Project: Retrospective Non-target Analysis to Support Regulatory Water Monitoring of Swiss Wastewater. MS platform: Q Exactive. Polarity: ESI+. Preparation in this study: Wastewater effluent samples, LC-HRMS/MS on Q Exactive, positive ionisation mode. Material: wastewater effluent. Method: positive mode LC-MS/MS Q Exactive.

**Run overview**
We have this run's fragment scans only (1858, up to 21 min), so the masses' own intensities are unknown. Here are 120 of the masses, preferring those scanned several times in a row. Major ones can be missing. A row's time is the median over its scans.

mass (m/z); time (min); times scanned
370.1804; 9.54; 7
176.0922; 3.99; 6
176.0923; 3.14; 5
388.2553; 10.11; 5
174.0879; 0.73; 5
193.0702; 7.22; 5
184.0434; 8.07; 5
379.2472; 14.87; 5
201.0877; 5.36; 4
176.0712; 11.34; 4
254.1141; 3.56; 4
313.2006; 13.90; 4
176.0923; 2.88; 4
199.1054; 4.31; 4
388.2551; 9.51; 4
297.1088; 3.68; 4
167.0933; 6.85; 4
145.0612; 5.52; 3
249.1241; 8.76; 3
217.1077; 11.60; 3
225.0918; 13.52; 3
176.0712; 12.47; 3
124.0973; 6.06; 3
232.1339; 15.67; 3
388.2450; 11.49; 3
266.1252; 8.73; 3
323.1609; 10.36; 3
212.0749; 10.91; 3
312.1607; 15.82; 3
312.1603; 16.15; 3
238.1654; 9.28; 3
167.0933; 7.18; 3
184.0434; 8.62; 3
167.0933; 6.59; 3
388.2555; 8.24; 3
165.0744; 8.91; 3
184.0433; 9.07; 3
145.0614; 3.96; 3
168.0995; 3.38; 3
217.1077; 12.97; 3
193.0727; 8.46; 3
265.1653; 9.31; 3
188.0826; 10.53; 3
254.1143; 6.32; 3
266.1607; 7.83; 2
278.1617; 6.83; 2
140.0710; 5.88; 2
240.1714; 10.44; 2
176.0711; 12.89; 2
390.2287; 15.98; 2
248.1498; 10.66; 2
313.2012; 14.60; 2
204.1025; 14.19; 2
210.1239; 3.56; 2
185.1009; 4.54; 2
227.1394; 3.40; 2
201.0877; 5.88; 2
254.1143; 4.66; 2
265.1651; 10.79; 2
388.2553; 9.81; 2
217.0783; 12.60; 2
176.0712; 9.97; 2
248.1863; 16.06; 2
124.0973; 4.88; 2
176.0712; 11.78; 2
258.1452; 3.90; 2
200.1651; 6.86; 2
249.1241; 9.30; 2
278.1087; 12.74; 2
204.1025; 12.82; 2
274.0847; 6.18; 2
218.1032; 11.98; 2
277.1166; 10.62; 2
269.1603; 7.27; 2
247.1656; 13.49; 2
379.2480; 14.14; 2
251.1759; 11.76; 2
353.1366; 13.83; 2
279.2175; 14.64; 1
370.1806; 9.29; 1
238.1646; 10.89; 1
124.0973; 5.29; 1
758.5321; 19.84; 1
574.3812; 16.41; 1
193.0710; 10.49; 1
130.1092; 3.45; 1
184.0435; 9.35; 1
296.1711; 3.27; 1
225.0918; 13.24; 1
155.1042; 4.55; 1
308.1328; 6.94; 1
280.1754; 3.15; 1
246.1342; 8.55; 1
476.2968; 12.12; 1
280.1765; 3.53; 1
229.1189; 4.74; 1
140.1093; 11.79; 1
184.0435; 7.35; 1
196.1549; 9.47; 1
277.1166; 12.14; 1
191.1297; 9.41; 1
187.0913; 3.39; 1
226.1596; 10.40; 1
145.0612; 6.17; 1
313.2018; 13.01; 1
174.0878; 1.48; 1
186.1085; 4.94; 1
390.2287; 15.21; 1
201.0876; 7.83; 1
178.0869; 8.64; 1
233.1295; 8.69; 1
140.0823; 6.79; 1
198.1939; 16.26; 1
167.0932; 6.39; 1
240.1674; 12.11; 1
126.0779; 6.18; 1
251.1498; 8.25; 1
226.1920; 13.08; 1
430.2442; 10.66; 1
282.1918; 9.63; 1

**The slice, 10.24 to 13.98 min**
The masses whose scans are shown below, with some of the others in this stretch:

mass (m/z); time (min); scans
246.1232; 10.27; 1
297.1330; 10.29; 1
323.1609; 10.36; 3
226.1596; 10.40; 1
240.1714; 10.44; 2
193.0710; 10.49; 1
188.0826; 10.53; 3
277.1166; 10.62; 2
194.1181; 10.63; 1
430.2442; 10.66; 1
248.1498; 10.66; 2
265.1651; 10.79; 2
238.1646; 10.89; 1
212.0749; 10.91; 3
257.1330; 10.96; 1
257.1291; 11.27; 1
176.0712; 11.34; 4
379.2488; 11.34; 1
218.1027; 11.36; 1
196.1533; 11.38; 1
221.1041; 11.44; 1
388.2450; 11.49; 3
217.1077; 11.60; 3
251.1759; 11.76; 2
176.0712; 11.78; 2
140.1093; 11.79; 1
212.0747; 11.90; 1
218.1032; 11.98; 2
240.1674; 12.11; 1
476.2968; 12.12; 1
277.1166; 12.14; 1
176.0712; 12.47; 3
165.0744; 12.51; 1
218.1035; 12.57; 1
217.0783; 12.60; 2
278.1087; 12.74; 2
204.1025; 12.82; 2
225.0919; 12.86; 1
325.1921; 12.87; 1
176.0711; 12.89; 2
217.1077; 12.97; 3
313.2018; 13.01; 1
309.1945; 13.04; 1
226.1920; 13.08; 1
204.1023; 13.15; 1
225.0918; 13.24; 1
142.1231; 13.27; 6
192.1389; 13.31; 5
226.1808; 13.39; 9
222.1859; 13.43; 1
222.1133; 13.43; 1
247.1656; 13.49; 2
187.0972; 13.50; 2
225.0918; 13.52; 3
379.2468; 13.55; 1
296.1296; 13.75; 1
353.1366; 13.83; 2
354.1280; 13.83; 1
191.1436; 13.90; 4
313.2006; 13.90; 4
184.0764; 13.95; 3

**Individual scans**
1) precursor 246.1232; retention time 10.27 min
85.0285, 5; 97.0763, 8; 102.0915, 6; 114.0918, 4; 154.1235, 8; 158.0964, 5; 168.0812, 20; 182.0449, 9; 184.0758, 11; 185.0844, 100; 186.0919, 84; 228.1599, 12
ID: Low-mass fragments fit 154.1235 C9H16NO+, 102.0915 C5H12NO+, 97.0763 C5H9N2+.

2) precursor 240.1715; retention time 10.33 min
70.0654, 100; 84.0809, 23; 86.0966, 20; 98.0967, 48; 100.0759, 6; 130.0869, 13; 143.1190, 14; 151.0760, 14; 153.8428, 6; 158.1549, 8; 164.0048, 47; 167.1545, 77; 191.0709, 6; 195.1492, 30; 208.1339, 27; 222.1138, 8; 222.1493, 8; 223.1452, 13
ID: Composition C12H22N3O2+; not identified further. Confidence 0.99.
Peaks:
- 223.1452: C12H19N2O2+ (NH3 lost)
- 195.1492: C11H19N2O+ (CH3NO lost)
- 167.1545: C10H19N2+ (C2H3NO2 lost)
- 158.1549: C9H20NO+ (C3H2N2O lost)
- 151.0760: C9H11O2+ (C3H11N3 lost)
- 143.1190: C7H15N2O+ (C5H7NO lost)
- 130.0869: C6H12NO2+
- 100.0759: C5H10NO+
- 98.0967: C6H12N+
- 86.0966: C5H12N+
- 84.0809: C5H10N+
- 70.0654: C4H8N+

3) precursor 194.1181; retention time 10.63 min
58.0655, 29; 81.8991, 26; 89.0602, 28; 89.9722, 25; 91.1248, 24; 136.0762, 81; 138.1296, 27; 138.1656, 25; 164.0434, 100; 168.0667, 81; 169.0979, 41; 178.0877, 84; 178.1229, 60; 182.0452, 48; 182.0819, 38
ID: Likely formula C11H15NO2 ([M+H]+, ion C11H16NO2+). Much of the strong signal is not assigned to this ion.

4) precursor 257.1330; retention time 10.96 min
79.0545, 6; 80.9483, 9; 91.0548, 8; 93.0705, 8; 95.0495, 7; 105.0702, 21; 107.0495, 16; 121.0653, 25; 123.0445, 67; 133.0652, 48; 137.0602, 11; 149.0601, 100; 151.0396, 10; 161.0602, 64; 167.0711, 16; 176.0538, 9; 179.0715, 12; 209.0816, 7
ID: Low-mass fragments fit 137.0602 C8H9O2+, 123.0445 C7H7O2+, 121.0653 C8H9O+, 107.0495 C7H7O+, 105.0702 C8H9+, 95.0495 C6H7O+, 93.0705 C7H9+, 91.0548 C7H7+, 79.0545 C6H7+. Formula candidates: C12H21N2O2S+, score 0.13.

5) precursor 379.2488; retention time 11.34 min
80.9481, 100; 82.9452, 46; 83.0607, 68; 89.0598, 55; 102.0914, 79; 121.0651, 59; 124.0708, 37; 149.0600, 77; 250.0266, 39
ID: Ion formula probably C22H35O5+. This scan alone may not settle the call.

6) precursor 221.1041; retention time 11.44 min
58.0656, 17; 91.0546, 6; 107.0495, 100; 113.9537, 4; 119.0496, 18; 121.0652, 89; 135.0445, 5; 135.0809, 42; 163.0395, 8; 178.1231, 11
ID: Level 4: C10H13N4O2+.
Peaks:
- 135.0445: C8H7O2+ (C2H6N4 lost)
- 121.0652: C8H9O+
- 119.0496: C8H7O+
- 107.0495: C7H7O+
- 91.0546: C7H7+
- 58.0656: C3H8N+

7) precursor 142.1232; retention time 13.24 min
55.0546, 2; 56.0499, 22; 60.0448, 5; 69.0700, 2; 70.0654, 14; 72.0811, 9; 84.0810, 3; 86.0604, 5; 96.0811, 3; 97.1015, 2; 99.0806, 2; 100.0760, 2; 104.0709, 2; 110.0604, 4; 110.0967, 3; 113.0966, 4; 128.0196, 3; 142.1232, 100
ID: Composition C8H16NO+; not identified further. Confidence 1.00.
Peaks:
- 142.1232: C8H16NO+ precursor
- 113.0966: C7H13O+ (CH3N lost)
- 110.0967: C7H12N+ (CH4O lost)
- 100.0760: C5H10NO+ (C3H6 lost)
- 99.0806: C6H11O+ (C2H5N lost)
- 97.1015: C7H13+ (CH3NO lost)
- 96.0811: C6H10N+ (C2H6O lost)
- 86.0604: C4H8NO+ (C4H8 lost)
- 84.0810: C5H10N+ (C3H6O lost)
- 72.0811: C4H10N+ (C4H6O lost)
- 70.0654: C4H8N+ (C4H8O lost)
- 69.0700: C5H9+ (C3H7NO lost)
- 60.0448: C2H6NO+ (C6H10 lost)
- 56.0499: C3H6N+ (C5H10O lost)
- 55.0546: C4H7+ (C4H9NO lost)

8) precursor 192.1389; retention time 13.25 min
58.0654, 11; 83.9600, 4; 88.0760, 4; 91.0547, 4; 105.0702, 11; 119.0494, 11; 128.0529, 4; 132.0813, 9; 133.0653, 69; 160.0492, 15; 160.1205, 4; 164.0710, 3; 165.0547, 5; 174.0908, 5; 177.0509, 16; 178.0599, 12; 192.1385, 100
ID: Composition C12H18NO+; not identified further. Confidence 1.00.
Peaks:
- 192.1385: C12H18NO+ precursor
- 133.0653: C9H9O+ (C3H9N lost)
- 132.0813: C9H10N+ (C3H8O lost)
- 119.0494: C8H7O+ (C4H11N lost)
- 105.0702: C8H9+ (C4H9NO lost)
- 91.0547: C7H7+
- 88.0760: C4H10NO+
- 58.0654: C3H8N+

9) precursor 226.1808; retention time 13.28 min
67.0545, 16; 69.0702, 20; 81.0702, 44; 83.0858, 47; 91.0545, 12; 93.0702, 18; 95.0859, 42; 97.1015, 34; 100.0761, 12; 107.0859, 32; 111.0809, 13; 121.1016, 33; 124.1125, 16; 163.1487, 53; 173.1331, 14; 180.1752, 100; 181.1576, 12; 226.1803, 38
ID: Composition C13H24NO2+; not identified further. Confidence 1.00.
Peaks:
- 226.1803: C13H24NO2+ precursor
- 180.1752: C12H22N+ (CH2O2 lost)
- 173.1331: C13H17+ (2 H2O + NH3 lost)
- 163.1487: C12H19+ (CH5NO2 lost)
- 124.1125: C8H14N+
- 121.1016: C9H13+
- 111.0809: C7H11O+
- 107.0859: C8H11+
- 100.0761: C5H10NO+
- 97.1015: C7H13+
- 95.0859: C7H11+
- 93.0702: C7H9+
- 91.0545: C7H7+
- 83.0858: C6H11+
- 81.0702: C6H9+
- 69.0702: C5H9+
- 67.0545: C5H7+
Ranked candidates:
- 13-amino-13-oxotridecanoic acid, NC(=O)CCCCCCCCCCCC(=O)O as [M+H-H2O]+ (in silico) 0.09
- azacyclotetradecane-2,14-dione, O=C1CCCCCCCCCCCC(=O)N1 as [M+H]+ 0.03
- 12-(methylamino)-12-oxododecanoic acid, CNC(=O)CCCCCCCCCCC(=O)O as [M+H-H2O]+ 0.03
- none of these 0.85

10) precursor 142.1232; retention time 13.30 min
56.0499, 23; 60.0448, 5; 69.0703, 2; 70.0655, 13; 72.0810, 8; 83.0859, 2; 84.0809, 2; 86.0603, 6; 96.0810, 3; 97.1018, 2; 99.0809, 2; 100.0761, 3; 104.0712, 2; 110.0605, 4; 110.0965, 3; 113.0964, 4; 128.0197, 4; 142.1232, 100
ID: Composition C8H16NO+; not identified further. Confidence 1.00.
Peaks:
- 142.1232: C8H16NO+ precursor
- 113.0964: C7H13O+ (CH3N lost)
- 110.0965: C7H12N+ (CH4O lost)
- 100.0761: C5H10NO+ (C3H6 lost)
- 99.0809: C6H11O+ (C2H5N lost)
- 97.1018: C7H13+ (CH3NO lost)
- 96.0810: C6H10N+ (C2H6O lost)
- 86.0603: C4H8NO+ (C4H8 lost)
- 84.0809: C5H10N+ (C3H6O lost)
- 83.0859: C6H11+ (C2H5NO lost)
- 72.0810: C4H10N+ (C4H6O lost)
- 70.0655: C4H8N+ (C4H8O lost)
- 69.0703: C5H9+ (C3H7NO lost)
- 60.0448: C2H6NO+ (C6H10 lost)
- 56.0499: C3H6N+ (C5H10O lost)

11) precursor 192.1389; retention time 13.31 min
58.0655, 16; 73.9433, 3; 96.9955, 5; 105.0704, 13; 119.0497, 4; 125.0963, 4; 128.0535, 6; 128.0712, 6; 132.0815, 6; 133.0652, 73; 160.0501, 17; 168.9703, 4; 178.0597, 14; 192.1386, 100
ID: Composition C12H18NO+; not identified further. Confidence 0.97.
Peaks:
- 192.1386: C12H18NO+ precursor
- 133.0652: C9H9O+ (C3H9N lost)
- 132.0815: C9H10N+ (C3H8O lost)
- 125.0963: C8H13O+ (C4H5N lost)
- 119.0497: C8H7O+ (C4H11N lost)
- 105.0704: C8H9+ (C4H9NO lost)
- 58.0655: C3H8N+

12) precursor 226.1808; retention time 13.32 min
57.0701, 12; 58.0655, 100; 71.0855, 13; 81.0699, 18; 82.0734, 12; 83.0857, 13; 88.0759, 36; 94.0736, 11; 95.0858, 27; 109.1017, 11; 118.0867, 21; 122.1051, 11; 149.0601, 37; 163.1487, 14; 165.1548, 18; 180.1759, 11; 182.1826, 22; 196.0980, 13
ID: Composition C13H24NO2+; not identified further. Confidence 1.00.
Peaks:
- 180.1759: C12H22N+ (CH2O2 lost)
- 163.1487: C12H19+ (CH5NO2 lost)
- 118.0867: C5H12NO2+
- 109.1017: C8H13+
- 95.0858: C7H11+
- 88.0759: C4H10NO+
- 83.0857: C6H11+
- 81.0699: C6H9+
- 71.0855: C5H11+
- 58.0655: C3H8N+
- 57.0701: C4H9+

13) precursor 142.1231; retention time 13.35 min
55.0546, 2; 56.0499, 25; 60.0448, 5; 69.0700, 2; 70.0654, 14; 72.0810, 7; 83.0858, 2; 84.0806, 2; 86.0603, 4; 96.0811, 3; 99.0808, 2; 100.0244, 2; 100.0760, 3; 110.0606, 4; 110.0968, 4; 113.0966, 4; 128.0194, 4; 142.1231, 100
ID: Composition C8H16NO+; not identified further. Confidence 1.00.
Peaks:
- 142.1231: C8H16NO+ precursor
- 113.0966: C7H13O+ (CH3N lost)
- 110.0968: C7H12N+ (CH4O lost)
- 100.0760: C5H10NO+ (C3H6 lost)
- 99.0808: C6H11O+ (C2H5N lost)
- 96.0811: C6H10N+ (C2H6O lost)
- 86.0603: C4H8NO+ (C4H8 lost)
- 84.0806: C5H10N+ (C3H6O lost)
- 83.0858: C6H11+ (C2H5NO lost)
- 72.0810: C4H10N+ (C4H6O lost)
- 70.0654: C4H8N+ (C4H8O lost)
- 69.0700: C5H9+ (C3H7NO lost)
- 60.0448: C2H6NO+ (C6H10 lost)
- 56.0499: C3H6N+ (C5H10O lost)
- 55.0546: C4H7+ (C4H9NO lost)

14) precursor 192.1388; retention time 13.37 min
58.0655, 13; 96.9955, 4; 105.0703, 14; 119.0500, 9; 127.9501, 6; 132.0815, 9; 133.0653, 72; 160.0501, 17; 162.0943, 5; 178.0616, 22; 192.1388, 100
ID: Composition C12H18NO+; not identified further. Confidence 1.00.
Peaks:
- 192.1388: C12H18NO+ precursor
- 133.0653: C9H9O+ (C3H9N lost)
- 132.0815: C9H10N+ (C3H8O lost)
- 119.0500: C8H7O+ (C4H11N lost)
- 105.0703: C8H9+ (C4H9NO lost)
- 58.0655: C3H8N+

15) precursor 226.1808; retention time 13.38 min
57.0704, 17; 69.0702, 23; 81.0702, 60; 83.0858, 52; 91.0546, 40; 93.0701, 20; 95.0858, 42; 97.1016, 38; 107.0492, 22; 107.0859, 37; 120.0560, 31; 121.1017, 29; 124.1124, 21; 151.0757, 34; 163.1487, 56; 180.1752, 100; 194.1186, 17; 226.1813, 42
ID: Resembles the [M+H-H2O]+ spectrum of FA 13:1;O2 (m/z 227.1642); the precursor differs by +HN -O. That gives C13H24NO2+. The formula is firmer than the structure.
Peaks:
- 226.1813: C13H24NO2+ precursor
- 180.1752: C12H22N+ (CH2O2 lost)
- 163.1487: C12H19+ (CH5NO2 lost)
- 124.1124: C8H14N+
- 121.1017: C9H13+
- 107.0859: C8H11+
- 97.1016: C7H13+
- 95.0858: C7H11+
- 93.0701: C7H9+
- 83.0858: C6H11+
- 81.0702: C6H9+
- 69.0702: C5H9+
- 57.0704: C4H9+

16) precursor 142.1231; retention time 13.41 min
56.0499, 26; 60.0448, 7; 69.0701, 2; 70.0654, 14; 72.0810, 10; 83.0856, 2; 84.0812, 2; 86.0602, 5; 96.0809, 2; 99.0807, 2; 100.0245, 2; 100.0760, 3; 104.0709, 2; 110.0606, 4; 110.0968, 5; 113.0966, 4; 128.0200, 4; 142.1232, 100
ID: Composition C8H16NO+; not identified further. Confidence 1.00.
Peaks:
- 142.1232: C8H16NO+ precursor
- 113.0966: C7H13O+ (CH3N lost)
- 110.0968: C7H12N+ (CH4O lost)
- 100.0760: C5H10NO+ (C3H6 lost)
- 99.0807: C6H11O+ (C2H5N lost)
- 96.0809: C6H10N+ (C2H6O lost)
- 86.0602: C4H8NO+ (C4H8 lost)
- 84.0812: C5H10N+ (C3H6O lost)
- 83.0856: C6H11+ (C2H5NO lost)
- 72.0810: C4H10N+ (C4H6O lost)
- 70.0654: C4H8N+ (C4H8O lost)
- 69.0701: C5H9+ (C3H7NO lost)
- 60.0448: C2H6NO+ (C6H10 lost)
- 56.0499: C3H6N+ (C5H10O lost)

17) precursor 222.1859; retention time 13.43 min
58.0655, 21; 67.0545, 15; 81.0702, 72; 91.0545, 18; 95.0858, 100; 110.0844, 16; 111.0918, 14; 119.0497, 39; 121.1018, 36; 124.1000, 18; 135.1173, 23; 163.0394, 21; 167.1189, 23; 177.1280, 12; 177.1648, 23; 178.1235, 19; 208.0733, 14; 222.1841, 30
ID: Composition C14H24NO+; not identified further. Confidence 0.99.
Peaks:
- 222.1841: C14H24NO+ precursor
- 178.1235: C11H16NO+ (C3H8 lost)
- 177.1648: C13H21+ (CH3NO lost)
- 177.1280: C12H17O+ (C2H7N lost)
- 135.1173: C10H15+ (C4H9NO lost)
- 121.1018: C9H13+
- 119.0497: C8H7O+
- 95.0858: C7H11+
- 91.0545: C7H7+
- 81.0702: C6H9+
- 67.0545: C5H7+
- 58.0655: C3H8N+

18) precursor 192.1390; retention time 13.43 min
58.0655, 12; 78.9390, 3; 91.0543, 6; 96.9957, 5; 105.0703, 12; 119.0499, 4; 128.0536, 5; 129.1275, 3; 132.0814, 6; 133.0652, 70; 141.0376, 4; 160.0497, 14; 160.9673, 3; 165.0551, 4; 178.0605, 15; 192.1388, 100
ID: Composition C12H18NO+; not identified further. Confidence 0.97.
Peaks:
- 192.1388: C12H18NO+ precursor
- 133.0652: C9H9O+ (C3H9N lost)
- 132.0814: C9H10N+ (C3H8O lost)
- 119.0499: C8H7O+ (C4H11N lost)
- 105.0703: C8H9+ (C4H9NO lost)
- 91.0543: C7H7+
- 58.0655: C3H8N+

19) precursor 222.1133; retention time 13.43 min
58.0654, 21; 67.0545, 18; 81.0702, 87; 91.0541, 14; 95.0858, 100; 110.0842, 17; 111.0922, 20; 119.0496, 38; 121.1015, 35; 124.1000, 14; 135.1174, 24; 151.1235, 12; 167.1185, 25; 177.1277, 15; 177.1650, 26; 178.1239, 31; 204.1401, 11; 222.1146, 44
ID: Composition C12H16NO3+; not identified further. Confidence 0.98.
Peaks:
- 222.1146: C12H16NO3+ precursor
- 178.1239: C11H16NO+ (CO2 lost)
- 135.1174: C10H15+ (C2HNO3 lost)
- 121.1015: C9H13+
- 119.0496: C8H7O+
- 95.0858: C7H11+
- 91.0541: C7H7+
- 81.0702: C6H9+
- 67.0545: C5H7+
- 58.0654: C3H8N+

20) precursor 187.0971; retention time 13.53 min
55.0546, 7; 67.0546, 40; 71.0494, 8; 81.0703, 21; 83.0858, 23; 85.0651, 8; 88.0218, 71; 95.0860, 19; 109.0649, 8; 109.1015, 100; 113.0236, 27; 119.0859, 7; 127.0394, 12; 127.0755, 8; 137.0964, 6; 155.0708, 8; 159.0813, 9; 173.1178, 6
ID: Likely formula C9H14O4 ([M+H]+, ion C9H15O4+). Confidence 0.87.
Peaks:
- 155.0708: C8H11O3+ (CH4O lost)
- 127.0755: C7H11O2+ (C2H4O2 lost)
- 127.0394: C6H7O3+ (C3H8O lost)
- 113.0236: C5H5O3+ (C4H10O lost)
- 109.1015: C8H13+ (CH2O4 lost)
- 109.0649: C7H9O+ (C2H6O3 lost)
- 95.0860: C7H11+ (C2H4O4 lost)
- 85.0651: C5H9O+
- 83.0858: C6H11+
- 81.0703: C6H9+
- 71.0494: C4H7O+
- 67.0546: C5H7+
- 55.0546: C4H7+

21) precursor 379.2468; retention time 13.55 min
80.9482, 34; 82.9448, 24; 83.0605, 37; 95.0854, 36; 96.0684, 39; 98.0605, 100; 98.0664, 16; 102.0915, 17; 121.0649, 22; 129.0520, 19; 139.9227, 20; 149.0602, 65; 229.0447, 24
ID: Low-mass fragments fit 121.0649 C8H9O+, 102.0915 C5H12NO+, 98.0605 C5H8NO+, 95.0854 C7H11+, 83.0605 C4H7N2+.

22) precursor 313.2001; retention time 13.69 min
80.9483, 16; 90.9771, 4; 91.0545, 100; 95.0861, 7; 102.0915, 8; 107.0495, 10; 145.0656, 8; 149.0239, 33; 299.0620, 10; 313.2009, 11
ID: Low-mass fragments fit 107.0495 C7H7O+, 102.0915 C5H12NO+, 95.0861 C7H11+, 91.0545 C7H7+. Possible markers: 91.0545 (benzyl or tropylium).

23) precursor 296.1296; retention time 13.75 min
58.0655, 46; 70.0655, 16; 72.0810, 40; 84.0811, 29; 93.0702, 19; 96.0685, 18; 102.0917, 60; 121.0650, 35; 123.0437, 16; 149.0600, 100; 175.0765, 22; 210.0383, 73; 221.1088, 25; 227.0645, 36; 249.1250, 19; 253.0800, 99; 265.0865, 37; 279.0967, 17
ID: Neutral losses: CH5N to 265.0865. Low-mass fragments fit 121.0650 C8H9O+, 102.0917 C5H12NO+, 93.0702 C7H9+, 84.0811 C5H10N+, 72.0810 C4H10N+, 70.0655 C4H8N+, 58.0655 C3H8N+. Possible markers: 84.0811 (lysine or pipecolate immonium), 70.0655 (proline immonium).

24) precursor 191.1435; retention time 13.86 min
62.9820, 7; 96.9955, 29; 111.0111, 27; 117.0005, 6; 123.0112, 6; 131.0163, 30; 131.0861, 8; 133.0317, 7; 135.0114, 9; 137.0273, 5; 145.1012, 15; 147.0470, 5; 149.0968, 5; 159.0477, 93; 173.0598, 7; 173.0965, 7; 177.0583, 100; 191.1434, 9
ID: Ion formula probably C13H19O+. Much of the strong signal is not assigned to this ion.

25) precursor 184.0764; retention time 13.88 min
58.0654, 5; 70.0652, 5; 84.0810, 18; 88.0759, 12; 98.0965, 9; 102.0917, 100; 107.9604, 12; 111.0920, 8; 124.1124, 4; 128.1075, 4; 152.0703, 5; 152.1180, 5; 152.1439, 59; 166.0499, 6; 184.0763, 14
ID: Ion formula probably C12H10NO+. The call may need more than this one scan. Much of the strong signal is not assigned to this ion.

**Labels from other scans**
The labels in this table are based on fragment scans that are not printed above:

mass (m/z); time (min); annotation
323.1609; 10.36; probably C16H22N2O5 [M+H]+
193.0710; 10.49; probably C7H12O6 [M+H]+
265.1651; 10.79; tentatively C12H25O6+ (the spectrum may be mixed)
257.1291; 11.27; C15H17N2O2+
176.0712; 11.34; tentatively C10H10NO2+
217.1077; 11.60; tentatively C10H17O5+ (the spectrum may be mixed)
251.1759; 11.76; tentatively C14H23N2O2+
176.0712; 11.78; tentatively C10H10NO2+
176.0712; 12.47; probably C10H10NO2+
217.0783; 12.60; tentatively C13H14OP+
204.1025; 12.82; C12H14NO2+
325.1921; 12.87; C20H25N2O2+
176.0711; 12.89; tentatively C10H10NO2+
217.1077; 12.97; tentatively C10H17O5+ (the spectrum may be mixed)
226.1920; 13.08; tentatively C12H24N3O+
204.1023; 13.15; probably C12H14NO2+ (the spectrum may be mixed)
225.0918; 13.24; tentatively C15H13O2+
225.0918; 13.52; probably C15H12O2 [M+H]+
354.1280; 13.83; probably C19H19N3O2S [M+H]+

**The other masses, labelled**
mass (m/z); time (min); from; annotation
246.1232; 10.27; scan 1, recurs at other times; unknown (perhaps background, or a peak's tail)
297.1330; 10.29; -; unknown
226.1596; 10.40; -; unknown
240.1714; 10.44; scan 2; C12H22N3O2+
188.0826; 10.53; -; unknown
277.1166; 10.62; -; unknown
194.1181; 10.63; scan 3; probably C11H15NO2 [M+H]+ (the spectrum may be mixed)
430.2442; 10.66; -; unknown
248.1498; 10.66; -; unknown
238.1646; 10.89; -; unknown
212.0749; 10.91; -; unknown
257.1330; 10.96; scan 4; unknown
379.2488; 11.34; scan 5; tentatively C22H35O5+
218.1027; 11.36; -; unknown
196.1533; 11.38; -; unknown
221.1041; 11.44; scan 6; C10H13N4O2+
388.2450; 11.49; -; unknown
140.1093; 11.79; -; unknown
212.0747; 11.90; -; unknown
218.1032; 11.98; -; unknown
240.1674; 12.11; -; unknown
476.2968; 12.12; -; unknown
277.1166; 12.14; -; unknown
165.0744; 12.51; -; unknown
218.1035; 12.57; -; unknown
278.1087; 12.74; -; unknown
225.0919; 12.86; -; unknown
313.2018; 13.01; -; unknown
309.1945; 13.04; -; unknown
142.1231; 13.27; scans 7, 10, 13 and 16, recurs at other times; C8H16NO+ (perhaps background, or a peak's tail)
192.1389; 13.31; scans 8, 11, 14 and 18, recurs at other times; C12H18NO+ (perhaps background, or a peak's tail)
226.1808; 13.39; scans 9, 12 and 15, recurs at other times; C13H24NO2+ (perhaps background, or a peak's tail)
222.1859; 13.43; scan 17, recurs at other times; C14H24NO+ (perhaps background, or a peak's tail)
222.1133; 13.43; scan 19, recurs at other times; C12H16NO3+ (perhaps background, or a peak's tail)
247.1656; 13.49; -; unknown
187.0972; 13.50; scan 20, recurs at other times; probably C9H14O4 [M+H]+ (perhaps background, or a peak's tail)
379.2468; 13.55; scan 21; unknown
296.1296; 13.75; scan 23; unknown
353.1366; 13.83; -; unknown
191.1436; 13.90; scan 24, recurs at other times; tentatively C13H19O+ (the spectrum may be mixed) (perhaps background, or a peak's tail)
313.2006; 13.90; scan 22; unknown
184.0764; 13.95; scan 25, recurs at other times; tentatively C12H10NO+ (the spectrum may be mixed) (perhaps background, or a peak's tail)